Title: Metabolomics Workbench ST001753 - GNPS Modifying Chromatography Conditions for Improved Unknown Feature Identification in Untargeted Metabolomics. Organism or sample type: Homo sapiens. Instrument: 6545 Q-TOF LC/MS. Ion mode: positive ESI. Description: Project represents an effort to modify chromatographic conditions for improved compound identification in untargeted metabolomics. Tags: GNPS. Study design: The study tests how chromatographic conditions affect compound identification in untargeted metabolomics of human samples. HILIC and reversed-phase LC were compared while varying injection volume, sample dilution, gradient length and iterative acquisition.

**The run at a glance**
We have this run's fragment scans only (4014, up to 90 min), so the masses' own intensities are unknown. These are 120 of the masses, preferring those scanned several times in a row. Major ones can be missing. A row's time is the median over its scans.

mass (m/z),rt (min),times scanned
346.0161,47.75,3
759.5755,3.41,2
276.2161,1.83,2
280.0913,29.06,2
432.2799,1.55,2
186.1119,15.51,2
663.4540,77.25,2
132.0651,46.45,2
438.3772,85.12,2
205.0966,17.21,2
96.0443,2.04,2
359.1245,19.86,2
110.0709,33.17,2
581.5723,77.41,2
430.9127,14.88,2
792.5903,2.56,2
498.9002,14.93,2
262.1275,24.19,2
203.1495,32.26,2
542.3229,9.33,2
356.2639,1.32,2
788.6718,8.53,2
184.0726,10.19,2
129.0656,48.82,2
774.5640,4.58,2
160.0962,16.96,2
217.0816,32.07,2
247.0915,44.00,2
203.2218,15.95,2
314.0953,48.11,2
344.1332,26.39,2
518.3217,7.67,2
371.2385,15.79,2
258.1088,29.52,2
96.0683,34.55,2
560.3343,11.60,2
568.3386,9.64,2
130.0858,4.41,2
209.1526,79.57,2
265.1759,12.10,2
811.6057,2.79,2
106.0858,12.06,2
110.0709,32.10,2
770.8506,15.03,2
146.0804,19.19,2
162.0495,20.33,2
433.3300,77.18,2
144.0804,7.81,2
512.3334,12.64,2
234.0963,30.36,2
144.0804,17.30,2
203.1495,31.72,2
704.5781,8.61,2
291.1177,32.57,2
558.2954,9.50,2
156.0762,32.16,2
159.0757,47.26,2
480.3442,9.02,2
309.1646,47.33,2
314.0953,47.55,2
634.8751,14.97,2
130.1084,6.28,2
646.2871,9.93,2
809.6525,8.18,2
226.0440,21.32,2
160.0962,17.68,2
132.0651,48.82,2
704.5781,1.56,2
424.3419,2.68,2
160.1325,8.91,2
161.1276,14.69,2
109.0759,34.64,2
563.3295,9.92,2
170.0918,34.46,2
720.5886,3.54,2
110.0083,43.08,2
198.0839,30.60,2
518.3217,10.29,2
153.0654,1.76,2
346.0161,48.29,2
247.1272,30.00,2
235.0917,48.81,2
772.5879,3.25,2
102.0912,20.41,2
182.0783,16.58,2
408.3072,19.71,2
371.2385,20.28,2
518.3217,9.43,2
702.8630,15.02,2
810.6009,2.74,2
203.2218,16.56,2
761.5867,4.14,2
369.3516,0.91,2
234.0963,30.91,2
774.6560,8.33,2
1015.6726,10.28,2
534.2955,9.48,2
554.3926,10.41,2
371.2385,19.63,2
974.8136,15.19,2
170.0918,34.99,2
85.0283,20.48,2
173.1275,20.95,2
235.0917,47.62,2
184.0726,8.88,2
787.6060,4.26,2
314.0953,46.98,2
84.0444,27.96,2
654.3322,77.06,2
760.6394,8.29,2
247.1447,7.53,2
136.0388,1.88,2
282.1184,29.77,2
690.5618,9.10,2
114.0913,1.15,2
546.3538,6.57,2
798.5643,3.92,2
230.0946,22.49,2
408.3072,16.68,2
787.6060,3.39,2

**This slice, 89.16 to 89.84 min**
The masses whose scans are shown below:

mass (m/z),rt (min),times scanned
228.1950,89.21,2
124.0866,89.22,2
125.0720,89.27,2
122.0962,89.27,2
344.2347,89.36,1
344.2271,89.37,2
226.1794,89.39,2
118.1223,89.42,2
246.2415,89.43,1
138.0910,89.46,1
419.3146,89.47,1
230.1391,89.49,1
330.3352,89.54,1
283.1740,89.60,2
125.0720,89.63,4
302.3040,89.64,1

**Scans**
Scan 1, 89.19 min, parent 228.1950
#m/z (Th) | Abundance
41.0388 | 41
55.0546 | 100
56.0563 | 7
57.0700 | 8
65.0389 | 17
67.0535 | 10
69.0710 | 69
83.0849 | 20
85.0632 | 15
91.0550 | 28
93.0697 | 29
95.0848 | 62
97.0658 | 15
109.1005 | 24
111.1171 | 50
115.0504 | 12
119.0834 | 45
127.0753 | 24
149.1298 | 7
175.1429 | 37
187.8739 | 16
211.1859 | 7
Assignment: Ion formula C13H26NO2+; adduct and structure open.
Peaks:
- 127.0753 = C7H11O2+
- 111.1171 = C8H15+
- 109.1005 = C8H13+
- 95.0848 = C7H11+
- 93.0697 = C7H9+
- 91.0550 = C7H7+
- 83.0849 = C6H11+
- 67.0535 = C5H7+
- 65.0389 = C5H5+
- 57.0700 = C4H9+
- 55.0546 = C4H7+
- 41.0388 = C3H5+

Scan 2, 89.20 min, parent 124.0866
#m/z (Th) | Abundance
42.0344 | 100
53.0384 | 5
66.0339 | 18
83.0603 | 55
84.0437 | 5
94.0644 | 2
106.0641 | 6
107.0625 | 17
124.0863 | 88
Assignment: Ion formula C6H10N3+; adduct and structure open.
Peaks:
- 124.0863 = C6H10N3+ precursor
- 83.0603 = C4H7N2+
- 66.0339 = C4H4N+
- 53.0384 = C4H5+
- 42.0344 = C2H4N+

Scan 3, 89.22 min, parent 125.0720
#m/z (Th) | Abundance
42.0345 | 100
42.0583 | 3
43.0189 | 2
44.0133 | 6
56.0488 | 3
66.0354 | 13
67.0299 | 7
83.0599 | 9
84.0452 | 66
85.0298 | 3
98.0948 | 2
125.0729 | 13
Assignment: Ion formula C6H9N2O+; adduct and structure open.
Peaks:
- 84.0452 = C4H6NO+
- 83.0599 = C4H7N2+
- 67.0299 = C3H3N2+
- 44.0133 = CH2NO+
- 42.0345 = C2H4N+

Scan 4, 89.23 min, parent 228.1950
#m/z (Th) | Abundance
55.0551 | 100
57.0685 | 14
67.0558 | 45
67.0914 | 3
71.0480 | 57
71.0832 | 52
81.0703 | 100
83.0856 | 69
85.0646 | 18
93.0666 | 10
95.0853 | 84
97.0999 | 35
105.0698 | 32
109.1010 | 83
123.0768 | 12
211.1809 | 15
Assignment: Ion formula C13H26NO2+; adduct and structure open.
Peaks:
- 109.1010 = C8H13+
- 105.0698 = C8H9+
- 95.0853 = C7H11+
- 85.0646 = C5H9O+
- 83.0856 = C6H11+
- 81.0703 = C6H9+
- 71.0480 = C4H7O+
- 55.0551 = C4H7+

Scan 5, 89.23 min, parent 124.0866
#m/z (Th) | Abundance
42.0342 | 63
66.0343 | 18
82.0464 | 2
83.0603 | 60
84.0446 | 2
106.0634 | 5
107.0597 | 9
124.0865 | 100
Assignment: Ion formula C6H10N3+; adduct and structure open.
Peaks:
- 124.0865 = C6H10N3+ precursor
- 107.0597 = C6H7N2+
- 83.0603 = C4H7N2+
- 66.0343 = C4H4N+
- 42.0342 = C2H4N+

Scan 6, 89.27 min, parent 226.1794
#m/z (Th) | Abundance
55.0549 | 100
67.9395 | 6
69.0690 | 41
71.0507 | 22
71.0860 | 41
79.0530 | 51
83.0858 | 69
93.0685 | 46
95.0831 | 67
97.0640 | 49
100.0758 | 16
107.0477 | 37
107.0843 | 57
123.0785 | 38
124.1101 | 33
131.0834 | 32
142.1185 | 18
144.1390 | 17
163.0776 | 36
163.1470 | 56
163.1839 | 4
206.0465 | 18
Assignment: Best ion formula, uncertain: C13H24NO2+.

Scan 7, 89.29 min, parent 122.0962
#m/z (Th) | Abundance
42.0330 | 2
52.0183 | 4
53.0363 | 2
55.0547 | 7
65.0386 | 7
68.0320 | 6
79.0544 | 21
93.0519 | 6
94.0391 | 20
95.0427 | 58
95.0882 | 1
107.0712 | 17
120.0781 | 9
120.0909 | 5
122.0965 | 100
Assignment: Ion formula C8H12N+; adduct and structure open.

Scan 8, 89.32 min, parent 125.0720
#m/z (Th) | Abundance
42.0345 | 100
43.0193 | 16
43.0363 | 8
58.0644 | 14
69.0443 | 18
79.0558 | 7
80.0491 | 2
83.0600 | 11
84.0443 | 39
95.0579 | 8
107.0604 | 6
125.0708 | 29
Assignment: Ion formula C6H9N2O+; adduct and structure open.
Peaks:
- 125.0708 = C6H9N2O+ precursor
- 107.0604 = C6H7N2+
- 84.0443 = C4H6NO+
- 83.0600 = C4H7N2+
- 69.0443 = C3H5N2+
- 58.0644 = C3H8N+
- 42.0345 = C2H4N+

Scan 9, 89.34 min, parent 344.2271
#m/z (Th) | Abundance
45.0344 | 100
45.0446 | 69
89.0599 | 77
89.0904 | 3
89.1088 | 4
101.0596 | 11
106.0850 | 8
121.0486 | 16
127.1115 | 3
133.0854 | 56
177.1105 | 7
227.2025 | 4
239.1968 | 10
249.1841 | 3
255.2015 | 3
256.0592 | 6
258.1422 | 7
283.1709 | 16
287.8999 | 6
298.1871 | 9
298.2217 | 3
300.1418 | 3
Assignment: [M+NH4]+ of C14H30O8: heptaethylene glycol, OCCOCCOCCOCCOCCOCCOCCO. Likely class: Organooxygen compounds.
Candidates for C14H30O8 [M+NH4]+, with the chance of each:
- heptaethylene glycol, OCCOCCOCCOCCOCCOCCOCCO (94%)
- other (6%)
Peaks:
- 298.1871 = C12H28NO7+
- 133.0854 = C6H13O3+
- 121.0486 = C4H9O4+
- 101.0596 = C5H9O2+
- 89.0599 = C4H9O2+
- 45.0344 = C2H5O+

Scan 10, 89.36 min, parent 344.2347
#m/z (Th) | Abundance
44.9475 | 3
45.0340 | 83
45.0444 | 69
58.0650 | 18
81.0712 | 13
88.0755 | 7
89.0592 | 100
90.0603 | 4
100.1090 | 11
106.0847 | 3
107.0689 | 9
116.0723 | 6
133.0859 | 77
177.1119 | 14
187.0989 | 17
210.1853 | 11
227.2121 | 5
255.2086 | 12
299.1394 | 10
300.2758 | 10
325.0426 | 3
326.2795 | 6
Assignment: By mass alone: 133.0859 C6H13O3+, 89.0592 C4H9O2+, 88.0755 C4H10NO+, 58.0650 C3H8N+, 45.0340 C2H5O+.

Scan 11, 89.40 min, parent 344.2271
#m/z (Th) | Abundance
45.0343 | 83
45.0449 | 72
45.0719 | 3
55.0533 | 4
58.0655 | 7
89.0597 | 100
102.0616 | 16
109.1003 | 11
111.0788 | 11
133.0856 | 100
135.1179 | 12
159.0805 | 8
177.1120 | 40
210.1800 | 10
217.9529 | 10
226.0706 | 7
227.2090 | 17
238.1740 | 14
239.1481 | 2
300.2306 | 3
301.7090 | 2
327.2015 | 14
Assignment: [M+NH4]+ of C14H30O8: heptaethylene glycol, OCCOCCOCCOCCOCCOCCOCCO. Likely class: Organooxygen compounds.
Candidates for C14H30O8 [M+NH4]+, with the chance of each:
- heptaethylene glycol, OCCOCCOCCOCCOCCOCCOCCO (95%)
- other (5%)
Peaks:
- 327.2015 = C14H31O8+
- 177.1120 = C8H17O4+
- 159.0805 = C11H11O+
- 133.0856 = C6H13O3+
- 109.1003 = C8H13+
- 89.0597 = C4H9O2+
- 45.0343 = C2H5O+

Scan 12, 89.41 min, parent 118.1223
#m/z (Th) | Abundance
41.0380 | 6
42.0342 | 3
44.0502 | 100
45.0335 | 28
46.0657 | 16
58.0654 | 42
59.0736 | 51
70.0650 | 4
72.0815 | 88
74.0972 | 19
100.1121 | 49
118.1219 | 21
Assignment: [M+H]+, C6H15NO, CCN(CC)CCO, N,N-Diethylethanolamine [level 2] A positional isomer or stereoisomer could give the same spectrum.
Peaks:
- 118.1219 = C6H16NO+ precursor
- 100.1121 = C6H14N+
- 74.0972 = C4H12N+
- 72.0815 = C4H10N+
- 70.0650 = C4H8N+
- 58.0654 = C3H8N+
- 46.0657 = C2H8N+
- 45.0335 = C2H5O+
- 44.0502 = C2H6N+

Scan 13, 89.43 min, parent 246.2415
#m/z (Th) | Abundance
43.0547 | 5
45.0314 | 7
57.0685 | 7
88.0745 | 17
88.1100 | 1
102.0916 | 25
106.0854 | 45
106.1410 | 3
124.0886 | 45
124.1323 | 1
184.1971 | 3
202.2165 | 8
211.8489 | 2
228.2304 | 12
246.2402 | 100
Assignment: Mass differences fit H2O to 228.2304. Formula candidates: C14H32NO2+, score 0.88. Top candidate: [M+H]+ of C14H31NO2. Under C14H32NO2+: peaks explained: 228.2304 C14H30NO+, 202.2165 C12H28NO+, 106.0854 C4H12NO2+, 102.0916 C5H12NO+, 88.0745 C4H10NO+, 43.0547 C3H7+.

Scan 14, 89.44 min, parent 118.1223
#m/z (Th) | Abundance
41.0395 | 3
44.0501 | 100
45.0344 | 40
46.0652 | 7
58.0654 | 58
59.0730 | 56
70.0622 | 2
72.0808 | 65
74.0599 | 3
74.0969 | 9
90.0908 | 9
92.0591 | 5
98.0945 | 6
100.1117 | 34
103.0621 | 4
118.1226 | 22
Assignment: C6H15NO, seen as [M+H]+. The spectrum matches N,N-Diethylethanolamine, CCN(CC)CCO (MSI level 2). Isomers are not excluded.
Peaks:
- 118.1226 = C6H16NO+ precursor
- 100.1117 = C6H14N+
- 74.0969 = C4H12N+
- 72.0808 = C4H10N+
- 58.0654 = C3H8N+
- 46.0652 = C2H8N+
- 45.0344 = C2H5O+
- 44.0501 = C2H6N+

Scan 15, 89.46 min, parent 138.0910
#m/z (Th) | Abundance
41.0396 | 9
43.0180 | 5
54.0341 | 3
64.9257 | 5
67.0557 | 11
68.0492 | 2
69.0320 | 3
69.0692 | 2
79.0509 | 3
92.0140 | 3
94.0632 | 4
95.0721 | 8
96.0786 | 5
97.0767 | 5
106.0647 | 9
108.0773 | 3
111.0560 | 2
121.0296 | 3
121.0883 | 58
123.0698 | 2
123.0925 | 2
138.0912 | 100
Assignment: Best ion formula, uncertain: C8H12NO+. This spectrum alone may not be enough to confirm it.
Candidates, with the chance of each:
- 2,4,6-Trimethylpyridine 1-oxide, Cc1cc(C)[n+]([O-])c(C)c1 as [M+H]+ (12%)
- 1-hydroxy-3,4,5-trimethylpyridin-1-ium, Cc1c[n+](O)cc(C)c1C as [M]+ (6%)
- 1-hydroxy-2,3,4-trimethylpyridin-1-ium, Cc1cc[n+](O)c(C)c1C as [M]+ (6%)
- 1-hydroxy-2,3,6-trimethylpyridin-1-ium, Cc1ccc(C)[n+](O)c1C as [M]+ (6%)
- 2,4,5-trimethyl-1-oxidopyridin-1-ium, Cc1cc(C)[n+]([O-])cc1C as [M+H]+ (3%)
- other (67%)
Peaks:
- 138.0912 = C8H12NO+ precursor
- 121.0883 = C8H11N+•
- 106.0647 = C7H8N+
- 54.0341 = C3H4N+
- 43.0180 = C2H3O+

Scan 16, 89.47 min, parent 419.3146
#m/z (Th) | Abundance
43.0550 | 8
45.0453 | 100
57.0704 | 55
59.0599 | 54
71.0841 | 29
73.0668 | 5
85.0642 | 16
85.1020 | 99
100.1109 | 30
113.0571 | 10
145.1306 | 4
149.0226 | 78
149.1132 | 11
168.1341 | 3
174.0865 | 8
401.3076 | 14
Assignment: Best ion formula, uncertain: C26H43O4+. This spectrum alone may not be enough to confirm it.
Peaks:
- 149.0226 = C8H5O3+
- 85.1020 = C6H13+
- 85.0642 = C5H9O+
- 57.0704 = C4H9+
- 43.0550 = C3H7+

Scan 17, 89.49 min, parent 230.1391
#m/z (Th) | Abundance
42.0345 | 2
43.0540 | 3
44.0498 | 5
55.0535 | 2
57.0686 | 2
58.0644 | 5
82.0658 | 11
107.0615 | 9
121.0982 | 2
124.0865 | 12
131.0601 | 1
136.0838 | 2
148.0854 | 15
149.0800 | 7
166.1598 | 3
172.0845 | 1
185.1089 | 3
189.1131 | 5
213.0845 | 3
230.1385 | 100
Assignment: Best ion formula, uncertain: C12H16N5+. This spectrum alone may not be enough to confirm it.

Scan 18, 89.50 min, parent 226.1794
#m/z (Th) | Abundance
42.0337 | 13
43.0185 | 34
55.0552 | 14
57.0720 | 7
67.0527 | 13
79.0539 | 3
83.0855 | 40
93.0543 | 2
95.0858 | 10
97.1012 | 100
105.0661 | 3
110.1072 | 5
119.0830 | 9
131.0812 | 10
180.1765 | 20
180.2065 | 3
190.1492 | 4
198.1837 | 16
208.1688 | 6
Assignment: Ion formula C13H24NO2+; adduct and structure open.
Peaks:
- 208.1688 = C13H22NO+
- 198.1837 = C12H24NO+
- 97.1012 = C7H13+
- 95.0858 = C7H11+
- 83.0855 = C6H11+
- 43.0185 = C2H3O+
- 42.0337 = C2H4N+

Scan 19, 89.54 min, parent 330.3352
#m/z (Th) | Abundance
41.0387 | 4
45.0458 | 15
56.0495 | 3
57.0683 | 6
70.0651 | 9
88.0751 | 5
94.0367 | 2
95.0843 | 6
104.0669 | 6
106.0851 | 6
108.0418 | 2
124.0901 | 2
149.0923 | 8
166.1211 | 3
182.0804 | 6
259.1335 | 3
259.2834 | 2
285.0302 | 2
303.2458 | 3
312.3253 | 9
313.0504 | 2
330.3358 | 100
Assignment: Best ion formula, uncertain: C20H44NO2+.

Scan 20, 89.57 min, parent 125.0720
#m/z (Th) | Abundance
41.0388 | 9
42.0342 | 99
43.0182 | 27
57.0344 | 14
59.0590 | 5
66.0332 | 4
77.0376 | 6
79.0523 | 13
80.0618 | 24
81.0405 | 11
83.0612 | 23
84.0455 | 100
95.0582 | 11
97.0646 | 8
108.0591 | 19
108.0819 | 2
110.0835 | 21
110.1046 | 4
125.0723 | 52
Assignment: Mass differences fit C2H2O to 83.0612. By mass alone: 83.0612 C4H7N2+, 43.0182 C2H3O+, 42.0342 C2H4N+, 41.0388 C3H5+.

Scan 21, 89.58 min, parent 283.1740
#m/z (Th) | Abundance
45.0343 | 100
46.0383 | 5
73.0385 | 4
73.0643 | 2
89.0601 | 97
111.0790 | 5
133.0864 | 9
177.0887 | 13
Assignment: [M+H]+ of C12H26O7: Hexaethylene glycol, OCCOCCOCCOCCOCCOCCO. Likely class: Organooxygen compounds.
Candidates for C12H26O7 [M+H]+, with the chance of each:
- Hexaethylene glycol, OCCOCCOCCOCCOCCOCCO (96%)
- other (4%)
Peaks:
- 133.0864 = C6H13O3+
- 89.0601 = C4H9O2+
- 45.0343 = C2H5O+

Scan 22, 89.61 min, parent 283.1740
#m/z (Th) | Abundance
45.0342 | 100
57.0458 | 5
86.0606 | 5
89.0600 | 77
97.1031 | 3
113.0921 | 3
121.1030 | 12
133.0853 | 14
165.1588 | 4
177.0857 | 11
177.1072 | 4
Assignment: [M+H]+ of C12H26O7: Hexaethylene glycol, OCCOCCOCCOCCOCCOCCO.
Candidates for C12H26O7 [M+H]+, with the chance of each:
- Hexaethylene glycol, OCCOCCOCCOCCOCCOCCO (95%)
- other (5%)
Peaks:
- 133.0853 = C6H13O3+
- 89.0600 = C4H9O2+
- 45.0342 = C2H5O+

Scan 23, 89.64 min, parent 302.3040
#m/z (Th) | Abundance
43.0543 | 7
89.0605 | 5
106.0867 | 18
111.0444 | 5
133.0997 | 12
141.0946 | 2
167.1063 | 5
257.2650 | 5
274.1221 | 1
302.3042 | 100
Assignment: Ion formula C18H40NO2+; adduct and structure open.
Peaks:
- 302.3042 = C18H40NO2+ precursor
- 106.0867 = C4H12NO2+
- 43.0543 = C3H7+

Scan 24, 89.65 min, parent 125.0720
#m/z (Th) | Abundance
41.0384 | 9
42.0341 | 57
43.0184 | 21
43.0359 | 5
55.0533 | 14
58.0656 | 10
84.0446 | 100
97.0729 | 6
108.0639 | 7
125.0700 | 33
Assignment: Ion formula C6H9N2O+; adduct and structure open.
Peaks:
- 125.0700 = C6H9N2O+ precursor
- 84.0446 = C4H6NO+
- 58.0656 = C3H8N+
- 55.0533 = C4H7+
- 43.0184 = C2H3O+
- 42.0341 = C2H4N+
- 41.0384 = C3H5+

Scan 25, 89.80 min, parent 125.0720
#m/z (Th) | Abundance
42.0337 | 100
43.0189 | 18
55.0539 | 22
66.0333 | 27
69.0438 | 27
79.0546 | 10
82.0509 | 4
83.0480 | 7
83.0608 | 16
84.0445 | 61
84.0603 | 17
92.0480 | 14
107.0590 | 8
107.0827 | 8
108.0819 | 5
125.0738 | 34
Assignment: Ion formula C6H9N2O+; adduct and structure open.
Peaks:
- 84.0445 = C4H6NO+
- 83.0608 = C4H7N2+
- 83.0480 = C5H7O+
- 69.0438 = C3H5N2+
- 66.0333 = C4H4N+
- 55.0539 = C4H7+
- 42.0337 = C2H4N+

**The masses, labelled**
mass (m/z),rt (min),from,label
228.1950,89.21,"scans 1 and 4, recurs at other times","C13H26NO2+ (perhaps background, or a peak's tail)"
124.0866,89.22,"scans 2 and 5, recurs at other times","C6H10N3+ (perhaps background, or a peak's tail)"
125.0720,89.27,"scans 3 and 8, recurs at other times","C6H9N2O+ (perhaps background, or a peak's tail)"
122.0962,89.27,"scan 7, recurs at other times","probably C8H12N+ (perhaps background, or a peak's tail)"
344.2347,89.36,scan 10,no label
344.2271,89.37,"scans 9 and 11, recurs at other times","heptaethylene glycol, C14H30O8 [M+NH4]+, usually a lab contaminant (perhaps background, or a peak's tail)"
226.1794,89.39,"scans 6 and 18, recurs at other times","tentatively C13H24NO2+ (perhaps background, or a peak's tail)"
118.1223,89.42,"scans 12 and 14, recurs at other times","putatively N,N-Diethylethanolamine, C6H15NO [M+H]+, usually a lab contaminant (perhaps background, or a peak's tail)"
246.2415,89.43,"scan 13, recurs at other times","no label (perhaps background, or a peak's tail)"
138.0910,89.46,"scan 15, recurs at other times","tentatively C8H12NO+ (perhaps background, or a peak's tail)"
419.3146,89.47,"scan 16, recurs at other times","tentatively C26H43O4+ (perhaps background, or a peak's tail)"
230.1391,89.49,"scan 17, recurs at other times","tentatively C12H16N5+ (perhaps background, or a peak's tail)"
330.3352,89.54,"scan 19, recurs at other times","tentatively C20H44NO2+ (perhaps background, or a peak's tail)"
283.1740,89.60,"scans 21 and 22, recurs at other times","Hexaethylene glycol, C12H26O7 [M+H]+, usually a lab contaminant (perhaps background, or a peak's tail)"
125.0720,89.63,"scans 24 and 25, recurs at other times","C6H9N2O+ (perhaps background, or a peak's tail)"
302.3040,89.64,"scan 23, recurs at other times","C18H40NO2+ (perhaps background, or a peak's tail)"